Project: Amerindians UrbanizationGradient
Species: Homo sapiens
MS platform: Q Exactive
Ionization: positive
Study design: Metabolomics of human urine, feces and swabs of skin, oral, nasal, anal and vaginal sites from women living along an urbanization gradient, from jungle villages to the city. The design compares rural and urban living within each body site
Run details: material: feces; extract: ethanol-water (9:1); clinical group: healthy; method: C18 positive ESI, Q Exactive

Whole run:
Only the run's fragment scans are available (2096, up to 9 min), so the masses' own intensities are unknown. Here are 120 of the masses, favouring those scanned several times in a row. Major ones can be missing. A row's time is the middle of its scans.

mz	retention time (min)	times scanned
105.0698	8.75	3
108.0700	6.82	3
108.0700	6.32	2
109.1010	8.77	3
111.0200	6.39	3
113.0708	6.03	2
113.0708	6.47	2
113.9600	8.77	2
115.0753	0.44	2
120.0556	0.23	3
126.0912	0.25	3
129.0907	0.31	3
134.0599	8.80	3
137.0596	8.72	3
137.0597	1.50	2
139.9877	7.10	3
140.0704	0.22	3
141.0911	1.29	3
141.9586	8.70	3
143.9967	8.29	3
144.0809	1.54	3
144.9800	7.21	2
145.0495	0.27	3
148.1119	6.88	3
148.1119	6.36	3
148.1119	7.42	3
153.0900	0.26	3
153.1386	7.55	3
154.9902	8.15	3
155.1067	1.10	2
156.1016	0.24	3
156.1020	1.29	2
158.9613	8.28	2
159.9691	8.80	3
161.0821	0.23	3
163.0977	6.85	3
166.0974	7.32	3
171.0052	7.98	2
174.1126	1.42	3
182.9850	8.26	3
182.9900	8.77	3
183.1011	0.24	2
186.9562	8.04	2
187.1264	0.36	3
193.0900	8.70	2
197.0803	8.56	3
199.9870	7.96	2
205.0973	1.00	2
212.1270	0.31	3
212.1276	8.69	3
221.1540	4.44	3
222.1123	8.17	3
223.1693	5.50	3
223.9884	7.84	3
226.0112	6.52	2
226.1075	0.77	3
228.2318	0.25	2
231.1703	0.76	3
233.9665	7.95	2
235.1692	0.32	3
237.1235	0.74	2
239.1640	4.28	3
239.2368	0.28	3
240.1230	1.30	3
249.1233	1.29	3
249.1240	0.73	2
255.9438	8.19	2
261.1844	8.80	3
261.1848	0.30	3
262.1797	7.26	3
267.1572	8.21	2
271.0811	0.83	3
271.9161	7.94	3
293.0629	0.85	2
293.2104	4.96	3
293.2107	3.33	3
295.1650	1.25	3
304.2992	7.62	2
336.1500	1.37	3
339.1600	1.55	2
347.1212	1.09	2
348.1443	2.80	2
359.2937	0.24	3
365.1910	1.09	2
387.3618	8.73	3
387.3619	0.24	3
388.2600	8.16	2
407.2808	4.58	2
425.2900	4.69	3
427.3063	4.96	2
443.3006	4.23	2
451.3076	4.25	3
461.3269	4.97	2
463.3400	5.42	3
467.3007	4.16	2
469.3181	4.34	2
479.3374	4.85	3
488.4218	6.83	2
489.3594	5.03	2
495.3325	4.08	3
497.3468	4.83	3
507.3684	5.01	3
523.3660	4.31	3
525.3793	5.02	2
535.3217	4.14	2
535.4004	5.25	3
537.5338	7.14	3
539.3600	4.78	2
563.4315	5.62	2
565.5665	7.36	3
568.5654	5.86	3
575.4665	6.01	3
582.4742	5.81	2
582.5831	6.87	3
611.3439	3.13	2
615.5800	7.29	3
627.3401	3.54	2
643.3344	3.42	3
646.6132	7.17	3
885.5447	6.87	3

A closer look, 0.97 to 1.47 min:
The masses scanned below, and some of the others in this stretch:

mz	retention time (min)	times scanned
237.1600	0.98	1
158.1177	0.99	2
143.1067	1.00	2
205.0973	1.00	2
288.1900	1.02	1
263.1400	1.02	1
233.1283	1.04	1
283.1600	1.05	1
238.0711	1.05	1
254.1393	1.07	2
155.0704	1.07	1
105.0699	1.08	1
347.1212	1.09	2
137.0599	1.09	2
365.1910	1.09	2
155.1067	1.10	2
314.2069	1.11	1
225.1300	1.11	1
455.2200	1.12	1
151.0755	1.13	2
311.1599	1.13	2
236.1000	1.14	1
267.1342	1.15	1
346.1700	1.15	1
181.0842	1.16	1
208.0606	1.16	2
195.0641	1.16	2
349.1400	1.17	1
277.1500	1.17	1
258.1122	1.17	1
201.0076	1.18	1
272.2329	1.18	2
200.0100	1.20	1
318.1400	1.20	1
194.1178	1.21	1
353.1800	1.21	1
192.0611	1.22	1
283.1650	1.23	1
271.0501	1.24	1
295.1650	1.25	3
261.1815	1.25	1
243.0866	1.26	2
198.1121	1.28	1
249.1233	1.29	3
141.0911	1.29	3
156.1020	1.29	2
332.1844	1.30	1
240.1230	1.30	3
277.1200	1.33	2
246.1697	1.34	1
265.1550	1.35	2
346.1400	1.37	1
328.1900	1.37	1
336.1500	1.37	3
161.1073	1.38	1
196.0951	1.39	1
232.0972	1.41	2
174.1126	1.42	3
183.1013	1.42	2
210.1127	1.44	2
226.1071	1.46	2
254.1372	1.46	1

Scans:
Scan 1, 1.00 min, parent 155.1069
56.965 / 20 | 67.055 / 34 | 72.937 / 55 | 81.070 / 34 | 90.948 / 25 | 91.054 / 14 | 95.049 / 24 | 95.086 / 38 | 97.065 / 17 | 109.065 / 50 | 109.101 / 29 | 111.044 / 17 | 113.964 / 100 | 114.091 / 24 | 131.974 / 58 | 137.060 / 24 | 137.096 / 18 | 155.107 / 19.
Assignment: Likely formula C9H14O2 ([M+H]+, ion C9H15O2+). (p = 0.84).
Annotated peaks: 67.055 = C5H7+ (loss of C4H8O2); 81.070 = C6H9+ (loss of C3H6O2); 91.054 = C7H7+; 95.049 = C6H7O+ (loss of C3H8O); 95.086 = C7H11+ (loss of C2H4O2); 97.065 = C6H9O+ (loss of C3H6O); 109.065 = C7H9O+ (loss of C2H6O); 109.101 = C8H13+ (loss of CH2O2); 111.044 = C6H7O2+ (loss of C3H8); 137.096 = C9H13O+ (loss of H2O); 155.107 = C9H15O2+ (precursor)

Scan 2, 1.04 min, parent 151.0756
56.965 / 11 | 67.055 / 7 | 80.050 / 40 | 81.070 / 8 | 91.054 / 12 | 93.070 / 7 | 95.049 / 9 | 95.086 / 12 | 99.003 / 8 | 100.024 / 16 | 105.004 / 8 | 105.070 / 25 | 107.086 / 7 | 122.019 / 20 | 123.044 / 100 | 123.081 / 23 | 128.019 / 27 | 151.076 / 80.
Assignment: The ion is C9H11O2+. A better scan would help confirm this. (p = 0.97).
Annotated peaks: 67.055 = C5H7+ (loss of C4H4O2); 81.070 = C6H9+ (loss of C3H2O2); 91.054 = C7H7+ (loss of C2H4O2); 93.070 = C7H9+ (loss of C2H2O2); 95.049 = C6H7O+ (loss of C3H4O); 95.086 = C7H11+ (loss of C2O2); 105.070 = C8H9+ (loss of CH2O2); 107.086 = C8H11+ (loss of CO2); 123.044 = C7H7O2+ (loss of C2H4); 123.081 = C8H11O+ (loss of CO); 151.076 = C9H11O2+ (precursor)

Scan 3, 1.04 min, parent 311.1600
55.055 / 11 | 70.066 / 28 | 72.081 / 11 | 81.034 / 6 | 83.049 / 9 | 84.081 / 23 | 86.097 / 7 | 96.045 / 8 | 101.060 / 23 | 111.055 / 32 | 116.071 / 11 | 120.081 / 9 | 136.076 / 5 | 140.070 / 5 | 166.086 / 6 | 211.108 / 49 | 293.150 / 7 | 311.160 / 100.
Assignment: Likely formula C15H22N2O5 ([M+H]+, ion C15H23N2O5+). A better scan would help confirm this. (p = 0.71).
Annotated peaks: 55.055 = C4H7+; 70.066 = C4H8N+; 72.081 = C4H10N+; 81.034 = C5H5O+; 83.049 = C5H7O+; 84.081 = C5H10N+; 86.097 = C5H12N+; 96.045 = C5H6NO+; 101.060 = C5H9O2+; 111.055 = C5H7N2O+; 116.071 = C5H10NO2+; 120.081 = C8H10N+; 136.076 = C8H10NO+; 140.070 = C7H10NO2+; 166.086 = C9H12NO2+; 211.108 = C10H15N2O3+; 293.150 = C15H21N2O4+ (loss of H2O); 311.160 = C15H23N2O5+ (precursor)

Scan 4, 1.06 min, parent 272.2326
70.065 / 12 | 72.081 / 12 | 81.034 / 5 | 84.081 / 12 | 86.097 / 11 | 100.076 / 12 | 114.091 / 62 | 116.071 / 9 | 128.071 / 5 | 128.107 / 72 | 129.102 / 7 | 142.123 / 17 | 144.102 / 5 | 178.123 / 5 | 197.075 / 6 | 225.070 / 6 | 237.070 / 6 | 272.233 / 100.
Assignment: The ion is C14H30N3O2+. (p = 0.98).
Annotated peaks: 70.065 = C4H8N+; 72.081 = C4H10N+; 81.034 = C5H5O+; 84.081 = C5H10N+; 86.097 = C5H12N+; 100.076 = C5H10NO+; 114.091 = C6H12NO+; 116.071 = C5H10NO2+; 128.071 = C6H10NO2+; 128.107 = C7H14NO+; 129.102 = C6H13N2O+; 142.123 = C8H16NO+; 144.102 = C7H14NO2+; 272.233 = C14H30N3O2+ (precursor)

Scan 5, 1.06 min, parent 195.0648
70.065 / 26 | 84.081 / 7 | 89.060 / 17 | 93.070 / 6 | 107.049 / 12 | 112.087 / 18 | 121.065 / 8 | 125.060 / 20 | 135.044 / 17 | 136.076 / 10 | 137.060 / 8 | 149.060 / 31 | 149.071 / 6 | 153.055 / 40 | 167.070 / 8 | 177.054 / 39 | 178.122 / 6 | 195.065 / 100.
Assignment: Precursor loses H2O to 177.054, C2H2O to 153.055, CH2O2 to 149.060, C2H4O2 to 135.044. Fragments with one fitting formula: 93.070 C7H9+, 89.060 C4H9O2+.

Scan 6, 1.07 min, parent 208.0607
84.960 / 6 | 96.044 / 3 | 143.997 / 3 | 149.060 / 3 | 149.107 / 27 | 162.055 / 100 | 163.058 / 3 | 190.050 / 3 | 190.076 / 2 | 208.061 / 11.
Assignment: Likely formula C10H9NO4 ([M+H]+, ion C10H10NO4+). (p = 0.88).
Annotated peaks: 162.055 = C9H8NO2+ (loss of CH2O2); 208.061 = C10H10NO4+ (precursor)

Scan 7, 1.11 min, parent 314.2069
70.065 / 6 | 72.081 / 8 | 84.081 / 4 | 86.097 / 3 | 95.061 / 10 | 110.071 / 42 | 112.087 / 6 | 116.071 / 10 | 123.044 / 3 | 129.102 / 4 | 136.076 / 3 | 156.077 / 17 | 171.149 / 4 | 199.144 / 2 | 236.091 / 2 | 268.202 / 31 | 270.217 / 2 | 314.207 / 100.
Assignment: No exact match. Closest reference: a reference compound, CCCCCCCCC(=O)NC(Cc1c[nH]cn1)C(=O)O ([M+H]+ 296.1969), shifted by +18.0106 (+H2O). 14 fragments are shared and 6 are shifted. Ion formula C15H28N3O4+. Reads as water added: a hydrated form, or a less dehydrated ion of the same compound. The link is tentative.
Annotated peaks: 70.065 = C4H8N+; 72.081 = C4H10N+; 84.081 = C5H10N+; 86.097 = C5H12N+; 95.061 = C5H7N2+; 110.071 = C5H8N3+; 112.087 = C5H10N3+; 116.071 = C5H10NO2+; 129.102 = C6H13N2O+; 136.076 = C8H10NO+; 156.077 = C6H10N3O2+; 268.202 = C14H26N3O2+ (loss of CH2O2); 270.217 = C14H28N3O2+ (loss of CO2); 314.207 = C15H28N3O4+ (precursor)

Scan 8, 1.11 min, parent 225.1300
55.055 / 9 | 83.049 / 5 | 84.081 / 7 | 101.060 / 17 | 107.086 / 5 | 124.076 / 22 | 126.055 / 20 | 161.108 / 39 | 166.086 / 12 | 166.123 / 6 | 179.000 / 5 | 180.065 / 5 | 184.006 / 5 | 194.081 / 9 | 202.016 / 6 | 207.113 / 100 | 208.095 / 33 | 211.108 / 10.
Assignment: Fragments with one fitting formula: 55.055 C4H7+.

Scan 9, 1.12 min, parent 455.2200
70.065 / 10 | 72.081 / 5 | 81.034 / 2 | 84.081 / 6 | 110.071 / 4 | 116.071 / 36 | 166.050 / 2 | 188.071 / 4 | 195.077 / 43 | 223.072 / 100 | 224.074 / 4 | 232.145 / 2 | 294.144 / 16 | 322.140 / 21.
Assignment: Ranked ion formulas (unconfirmed): C22H35N2O6S+, score 0.24. Fragments with one fitting formula: 116.071 C5H10NO2+, 84.081 C5H10N+, 72.081 C4H10N+, 70.065 C4H8N+.

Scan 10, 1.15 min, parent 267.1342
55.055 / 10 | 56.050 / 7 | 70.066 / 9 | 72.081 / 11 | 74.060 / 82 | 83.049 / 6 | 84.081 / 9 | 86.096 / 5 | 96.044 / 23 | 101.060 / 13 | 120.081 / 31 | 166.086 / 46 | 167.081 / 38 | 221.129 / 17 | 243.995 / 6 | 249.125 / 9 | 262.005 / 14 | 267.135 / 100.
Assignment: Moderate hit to H-Thr-Phe-OH, CC(O)C(N)C(=O)NC(Cc1ccccc1)C(=O)O; C13H18N2O4 as [M+H]+. The formula is firmer than the structure.
Annotated peaks: 56.050 = C3H6N+; 70.066 = C4H8N+; 72.081 = C4H10N+; 74.060 = C3H8NO+; 84.081 = C5H10N+; 86.096 = C5H12N+; 96.044 = C5H6NO+; 120.081 = C8H10N+; 166.086 = C9H12NO2+; 221.129 = C12H17N2O2+ (loss of CH2O2); 249.125 = C13H17N2O3+ (loss of H2O); 267.135 = C13H19N2O4+ (precursor)

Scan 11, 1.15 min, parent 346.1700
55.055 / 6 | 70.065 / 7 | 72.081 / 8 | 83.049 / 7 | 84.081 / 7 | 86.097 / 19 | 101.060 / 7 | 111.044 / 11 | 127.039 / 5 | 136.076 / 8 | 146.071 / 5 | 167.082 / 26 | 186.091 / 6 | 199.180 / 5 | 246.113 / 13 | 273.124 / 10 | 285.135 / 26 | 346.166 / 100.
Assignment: Fragments with one fitting formula: 86.097 C5H12N+, 84.081 C5H10N+, 72.081 C4H10N+, 70.065 C4H8N+, 55.055 C4H7+.

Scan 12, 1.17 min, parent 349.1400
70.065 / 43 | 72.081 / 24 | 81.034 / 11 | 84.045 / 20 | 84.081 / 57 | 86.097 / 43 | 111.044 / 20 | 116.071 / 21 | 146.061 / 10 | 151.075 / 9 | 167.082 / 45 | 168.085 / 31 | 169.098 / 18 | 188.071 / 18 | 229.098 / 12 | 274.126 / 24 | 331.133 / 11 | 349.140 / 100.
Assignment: Ranked ion formulas (unconfirmed): C14H25N2O6S+, score 0.30. Precursor loses C8H13NO5 to 146.061. Fragments with one fitting formula: 116.071 C5H10NO2+, 86.097 C5H12N+, 84.081 C5H10N+, 84.045 C4H6NO+, 72.081 C4H10N+, 70.065 C4H8N+.

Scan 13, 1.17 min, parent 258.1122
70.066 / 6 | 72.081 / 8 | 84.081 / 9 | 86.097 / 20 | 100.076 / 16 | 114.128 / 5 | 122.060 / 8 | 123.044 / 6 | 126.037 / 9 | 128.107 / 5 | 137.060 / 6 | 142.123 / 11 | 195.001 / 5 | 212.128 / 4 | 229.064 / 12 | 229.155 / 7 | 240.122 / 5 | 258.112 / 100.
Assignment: Best ion formula, uncertain: C15H16NO3+. (p = 0.57).
Annotated peaks: 70.066 = C4H8N+; 72.081 = C4H10N+; 84.081 = C5H10N+; 100.076 = C5H10NO+; 122.060 = C7H8NO+; 123.044 = C7H7O2+; 137.060 = C8H9O2+; 258.112 = C15H16NO3+ (precursor)

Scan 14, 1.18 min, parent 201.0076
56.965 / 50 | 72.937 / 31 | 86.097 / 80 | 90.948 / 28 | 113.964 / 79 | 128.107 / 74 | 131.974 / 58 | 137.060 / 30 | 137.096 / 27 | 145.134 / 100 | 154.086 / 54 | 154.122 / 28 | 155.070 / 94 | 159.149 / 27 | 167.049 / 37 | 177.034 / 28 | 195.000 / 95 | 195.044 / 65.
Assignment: No confident match or formula.

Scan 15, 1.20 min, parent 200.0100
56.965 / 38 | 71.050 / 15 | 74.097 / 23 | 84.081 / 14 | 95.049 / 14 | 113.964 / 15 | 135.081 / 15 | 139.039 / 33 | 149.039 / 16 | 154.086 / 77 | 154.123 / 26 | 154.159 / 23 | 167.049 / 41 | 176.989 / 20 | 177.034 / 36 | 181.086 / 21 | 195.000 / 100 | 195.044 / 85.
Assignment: No confident match or formula.

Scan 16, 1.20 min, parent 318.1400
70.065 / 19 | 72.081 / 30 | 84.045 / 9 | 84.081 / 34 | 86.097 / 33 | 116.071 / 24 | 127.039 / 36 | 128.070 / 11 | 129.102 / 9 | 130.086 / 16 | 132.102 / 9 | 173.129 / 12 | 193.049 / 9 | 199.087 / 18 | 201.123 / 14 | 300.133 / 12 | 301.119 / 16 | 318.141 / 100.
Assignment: Fragments with one fitting formula: 116.071 C5H10NO2+, 86.097 C5H12N+, 84.081 C5H10N+, 84.045 C4H6NO+, 72.081 C4H10N+, 70.065 C4H8N+.

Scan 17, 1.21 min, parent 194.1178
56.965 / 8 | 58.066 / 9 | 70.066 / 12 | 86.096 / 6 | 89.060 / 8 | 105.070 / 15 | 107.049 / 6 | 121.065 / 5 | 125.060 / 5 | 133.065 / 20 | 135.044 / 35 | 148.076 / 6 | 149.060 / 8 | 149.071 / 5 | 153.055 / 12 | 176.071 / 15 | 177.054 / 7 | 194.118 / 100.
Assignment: Likely formula C11H15NO2 ([M+H]+, ion C11H16NO2+). (p = 0.85).
Ranked candidates for C11H15NO2 [M+H]+: 3,4-Methylenedioxy-N-methylamphetamine (MDMA), CNC(C)Cc1ccc2c(c1)OCO2: 0.17; 2-aminoethyl 2,3-dimethylbenzoate, Cc1cccc(C(=O)OCCN)c1C: 0.06; 2-aminoethyl 3,5-dimethylbenzoate, Cc1cc(C)cc(C(=O)OCCN)c1: 0.03; something else: 0.74
Annotated peaks: 58.066 = C3H8N+; 70.066 = C4H8N+; 86.096 = C5H12N+; 105.070 = C8H9+ (loss of C3H7NO2); 107.049 = C7H7O+ (loss of C4H9NO); 121.065 = C8H9O+ (loss of C3H7NO); 125.060 = C7H9O2+ (loss of C4H7N); 133.065 = C9H9O+ (loss of C2H7NO); 135.044 = C8H7O2+ (loss of C3H9N); 148.076 = C9H10NO+ (loss of C2H6O); 149.060 = C9H9O2+ (loss of C2H7N); 194.118 = C11H16NO2+ (precursor)

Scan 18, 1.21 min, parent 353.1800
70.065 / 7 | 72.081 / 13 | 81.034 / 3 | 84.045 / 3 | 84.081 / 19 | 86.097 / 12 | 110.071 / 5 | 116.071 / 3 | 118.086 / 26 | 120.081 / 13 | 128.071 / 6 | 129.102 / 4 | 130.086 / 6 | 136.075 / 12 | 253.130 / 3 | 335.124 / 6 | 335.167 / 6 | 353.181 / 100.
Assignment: Fragments with one fitting formula: 120.081 C8H10N+, 118.086 C5H12NO2+, 116.071 C5H10NO2+, 86.097 C5H12N+, 84.081 C5H10N+, 84.045 C4H6NO+, 72.081 C4H10N+, 70.065 C4H8N+.

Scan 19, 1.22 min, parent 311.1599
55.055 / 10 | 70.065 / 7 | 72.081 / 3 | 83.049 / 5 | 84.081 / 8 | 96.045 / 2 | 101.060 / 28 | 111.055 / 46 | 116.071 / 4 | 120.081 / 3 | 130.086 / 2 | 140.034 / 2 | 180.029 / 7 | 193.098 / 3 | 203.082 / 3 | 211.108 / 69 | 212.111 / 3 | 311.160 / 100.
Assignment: Best ion formula, uncertain: C15H23N2O5+. A better scan would help confirm this. (p = 0.68).
Annotated peaks: 55.055 = C4H7+; 70.065 = C4H8N+; 72.081 = C4H10N+; 83.049 = C5H7O+; 84.081 = C5H10N+; 101.060 = C5H9O2+; 111.055 = C5H7N2O+; 116.071 = C5H10NO2+; 180.029 = C8H6NO4+; 211.108 = C10H15N2O3+; 311.160 = C15H23N2O5+ (precursor)

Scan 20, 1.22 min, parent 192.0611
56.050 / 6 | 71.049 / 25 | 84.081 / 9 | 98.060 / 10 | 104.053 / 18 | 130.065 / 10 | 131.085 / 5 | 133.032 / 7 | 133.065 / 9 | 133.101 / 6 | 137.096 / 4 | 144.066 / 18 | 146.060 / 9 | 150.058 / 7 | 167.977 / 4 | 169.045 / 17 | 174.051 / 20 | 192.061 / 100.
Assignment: Precursor loses H2O to 174.051. Fragments with one fitting formula: 131.085 C10H11+, 130.065 C9H8N+.

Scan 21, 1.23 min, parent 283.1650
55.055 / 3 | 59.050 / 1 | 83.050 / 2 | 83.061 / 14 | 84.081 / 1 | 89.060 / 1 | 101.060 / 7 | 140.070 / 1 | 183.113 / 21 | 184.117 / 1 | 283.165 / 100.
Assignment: Best ion formula, uncertain: C14H23N2O4+. (p = 0.62).
Ranked candidates for C14H23N2O4 [M]+: Cc1n(CCCCC(=O)O)cc[n+]1CCCCC(=O)O (in silico): 0.16; something else: 0.84
Annotated peaks: 55.055 = C4H7+; 83.050 = C5H7O+; 83.061 = C4H7N2+; 101.060 = C5H9O2+; 183.113 = C9H15N2O2+; 283.165 = C14H23N2O4+ (precursor)

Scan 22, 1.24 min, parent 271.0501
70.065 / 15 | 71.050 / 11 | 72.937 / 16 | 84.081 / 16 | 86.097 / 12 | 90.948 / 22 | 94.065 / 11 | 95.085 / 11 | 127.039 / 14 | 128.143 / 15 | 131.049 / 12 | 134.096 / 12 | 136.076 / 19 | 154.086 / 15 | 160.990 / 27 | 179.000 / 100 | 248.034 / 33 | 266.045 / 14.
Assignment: Likely iron adduct ion: FeC10H17NO4+. (p = 0.68)

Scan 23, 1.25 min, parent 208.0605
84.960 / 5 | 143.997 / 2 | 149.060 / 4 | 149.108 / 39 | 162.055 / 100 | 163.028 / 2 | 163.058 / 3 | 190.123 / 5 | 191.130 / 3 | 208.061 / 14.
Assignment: Likely formula C10H9NO4 ([M+H]+, ion C10H10NO4+). (p = 0.88).
Annotated peaks: 162.055 = C9H8NO2+ (loss of CH2O2); 208.061 = C10H10NO4+ (precursor)

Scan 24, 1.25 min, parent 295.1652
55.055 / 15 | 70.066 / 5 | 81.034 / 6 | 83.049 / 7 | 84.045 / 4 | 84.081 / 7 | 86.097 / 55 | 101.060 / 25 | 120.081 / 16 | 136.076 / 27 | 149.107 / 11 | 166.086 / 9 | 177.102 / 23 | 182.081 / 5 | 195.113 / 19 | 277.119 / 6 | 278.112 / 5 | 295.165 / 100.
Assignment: Likely formula C15H22N2O4 ([M+H]+, ion C15H23N2O4+). A better scan would help confirm this. (p = 0.88).
Ranked candidates for C15H22N2O4 [M+H]+: H-Leu-Tyr-OH, CC(C)CC(N)C(=O)NC(Cc1ccc(O)cc1)C(=O)O: 0.14; Ile-Tyr, CCC(C)C(N)C(=O)NC(Cc1ccc(O)cc1)C(=O)O: 0.08; something else: 0.78
Annotated peaks: 55.055 = C4H7+; 70.066 = C4H8N+; 81.034 = C5H5O+; 83.049 = C5H7O+; 84.045 = C4H6NO+; 84.081 = C5H10N+; 86.097 = C5H12N+; 101.060 = C5H9O2+; 120.081 = C8H10N+; 136.076 = C8H10NO+; 149.107 = C9H13N2+; 166.086 = C9H12NO2+; 177.102 = C10H13N2O+; 182.081 = C9H12NO3+; 195.113 = C10H15N2O2+; 295.165 = C15H23N2O4+ (precursor)

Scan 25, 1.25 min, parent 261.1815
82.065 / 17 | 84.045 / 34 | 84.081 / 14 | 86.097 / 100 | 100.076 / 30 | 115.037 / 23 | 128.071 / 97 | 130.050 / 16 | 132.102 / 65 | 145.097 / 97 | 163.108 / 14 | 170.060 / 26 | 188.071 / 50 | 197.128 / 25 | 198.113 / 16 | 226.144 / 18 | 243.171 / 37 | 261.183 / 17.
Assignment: Likely formula C12H24N2O4 ([M+H]+, ion C12H25N2O4+). (p = 0.84).
Annotated peaks: 82.065 = C5H8N+; 84.045 = C4H6NO+; 84.081 = C5H10N+; 86.097 = C5H12N+; 100.076 = C5H10NO+; 128.071 = C6H10NO2+; 130.050 = C5H8NO3+; 132.102 = C6H14NO2+; 145.097 = C6H13N2O2+; 163.108 = C6H15N2O3+ (loss of C6H10O); 197.128 = C10H17N2O2+; 198.113 = C10H16NO3+; 226.144 = C12H20NO3+ (loss of H2O + NH3); 243.171 = C12H23N2O3+ (loss of H2O); 261.183 = C12H25N2O4+ (precursor)

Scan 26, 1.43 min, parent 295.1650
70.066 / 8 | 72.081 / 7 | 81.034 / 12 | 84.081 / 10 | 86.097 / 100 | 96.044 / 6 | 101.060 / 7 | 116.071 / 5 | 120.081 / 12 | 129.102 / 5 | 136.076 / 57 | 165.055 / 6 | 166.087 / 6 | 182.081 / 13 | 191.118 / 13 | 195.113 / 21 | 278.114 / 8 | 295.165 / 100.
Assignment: H-Leu-Tyr-OH, CC(C)CC(N)C(=O)NC(Cc1ccc(O)cc1)C(=O)O or a close isomer (C15H22N2O4, [M+H]+). (p = 0.93).
Ranked candidates for C15H22N2O4 [M+H]+: H-Leu-Tyr-OH, CC(C)CC(N)C(=O)NC(Cc1ccc(O)cc1)C(=O)O: 0.44; Ile-Tyr, CCC(C)C(N)C(=O)NC(Cc1ccc(O)cc1)C(=O)O: 0.07; something else: 0.49
Annotated peaks: 70.066 = C4H8N+; 72.081 = C4H10N+; 81.034 = C5H5O+; 84.081 = C5H10N+; 86.097 = C5H12N+; 96.044 = C5H6NO+; 101.060 = C5H9O2+; 116.071 = C5H10NO2+; 120.081 = C8H10N+; 129.102 = C6H13N2O+; 136.076 = C8H10NO+; 165.055 = C9H9O3+; 166.087 = C9H12NO2+; 182.081 = C9H12NO3+; 191.118 = C11H15N2O+; 195.113 = C10H15N2O2+; 295.165 = C15H23N2O4+ (precursor)

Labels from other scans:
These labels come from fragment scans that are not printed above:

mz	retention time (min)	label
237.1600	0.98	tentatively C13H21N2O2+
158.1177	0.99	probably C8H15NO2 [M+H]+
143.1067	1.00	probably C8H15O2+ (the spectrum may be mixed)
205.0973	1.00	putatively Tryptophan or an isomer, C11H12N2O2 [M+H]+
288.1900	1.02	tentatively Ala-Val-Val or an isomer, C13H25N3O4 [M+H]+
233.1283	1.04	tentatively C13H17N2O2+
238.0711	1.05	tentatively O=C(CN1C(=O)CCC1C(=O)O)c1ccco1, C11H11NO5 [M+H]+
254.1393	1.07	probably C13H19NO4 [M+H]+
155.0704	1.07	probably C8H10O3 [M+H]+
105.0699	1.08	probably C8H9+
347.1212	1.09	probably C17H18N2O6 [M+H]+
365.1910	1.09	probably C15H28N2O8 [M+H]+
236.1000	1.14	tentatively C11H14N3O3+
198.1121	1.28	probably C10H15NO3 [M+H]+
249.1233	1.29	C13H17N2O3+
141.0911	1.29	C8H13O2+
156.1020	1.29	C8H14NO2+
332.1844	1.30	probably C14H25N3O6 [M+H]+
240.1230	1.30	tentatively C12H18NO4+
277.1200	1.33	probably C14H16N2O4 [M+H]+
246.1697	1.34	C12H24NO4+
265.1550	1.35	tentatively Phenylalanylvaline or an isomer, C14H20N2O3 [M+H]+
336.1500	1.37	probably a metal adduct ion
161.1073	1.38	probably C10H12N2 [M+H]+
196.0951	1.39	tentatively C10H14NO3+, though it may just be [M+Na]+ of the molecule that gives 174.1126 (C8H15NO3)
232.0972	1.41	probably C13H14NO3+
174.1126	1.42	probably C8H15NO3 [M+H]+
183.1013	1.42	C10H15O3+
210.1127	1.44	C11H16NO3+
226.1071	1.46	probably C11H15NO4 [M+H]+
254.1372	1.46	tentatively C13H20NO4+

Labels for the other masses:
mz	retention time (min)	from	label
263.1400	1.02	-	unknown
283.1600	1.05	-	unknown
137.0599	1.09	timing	probably [M+H-H2O]+ of the molecule that gives 155.0704 (C8H10O3)
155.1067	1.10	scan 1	probably C9H14O2 [M+H]+
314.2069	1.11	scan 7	C15H28N3O4+
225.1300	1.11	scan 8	unknown
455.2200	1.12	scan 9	unknown
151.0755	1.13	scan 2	probably C9H11O2+
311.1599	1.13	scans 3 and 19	probably C15H22N2O5 [M+H]+
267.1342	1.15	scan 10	tentatively H-Thr-Phe-OH or an isomer, C13H18N2O4 [M+H]+
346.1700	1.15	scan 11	unknown
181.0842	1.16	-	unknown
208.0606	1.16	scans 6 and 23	probably C10H9NO4 [M+H]+
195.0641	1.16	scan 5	unknown
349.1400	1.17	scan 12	unknown
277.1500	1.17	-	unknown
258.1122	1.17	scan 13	tentatively C15H16NO3+
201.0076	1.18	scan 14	unknown
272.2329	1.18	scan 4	C14H30N3O2+
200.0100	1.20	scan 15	unknown
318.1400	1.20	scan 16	unknown
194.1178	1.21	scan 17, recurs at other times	probably C11H15NO2 [M+H]+ (perhaps background, or a peak's tail)
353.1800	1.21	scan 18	unknown
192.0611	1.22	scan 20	unknown
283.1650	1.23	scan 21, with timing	tentatively C14H23N2O4+, though it may just be [M+Na]+ of the molecule that gives 261.1815 (C12H24N2O4)
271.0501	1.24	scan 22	probably an iron adduct ion
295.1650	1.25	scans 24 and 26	H-Leu-Tyr-OH or an isomer, C15H22N2O4 [M+H]+
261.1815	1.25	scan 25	probably C12H24N2O4 [M+H]+
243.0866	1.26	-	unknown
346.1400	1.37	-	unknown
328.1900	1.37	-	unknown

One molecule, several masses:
- At 1.07 min, 2 masses probably come from one molecule, C8H10O3: 155.0704 [M+H]+ and 137.0599 [M+H-H2O]+.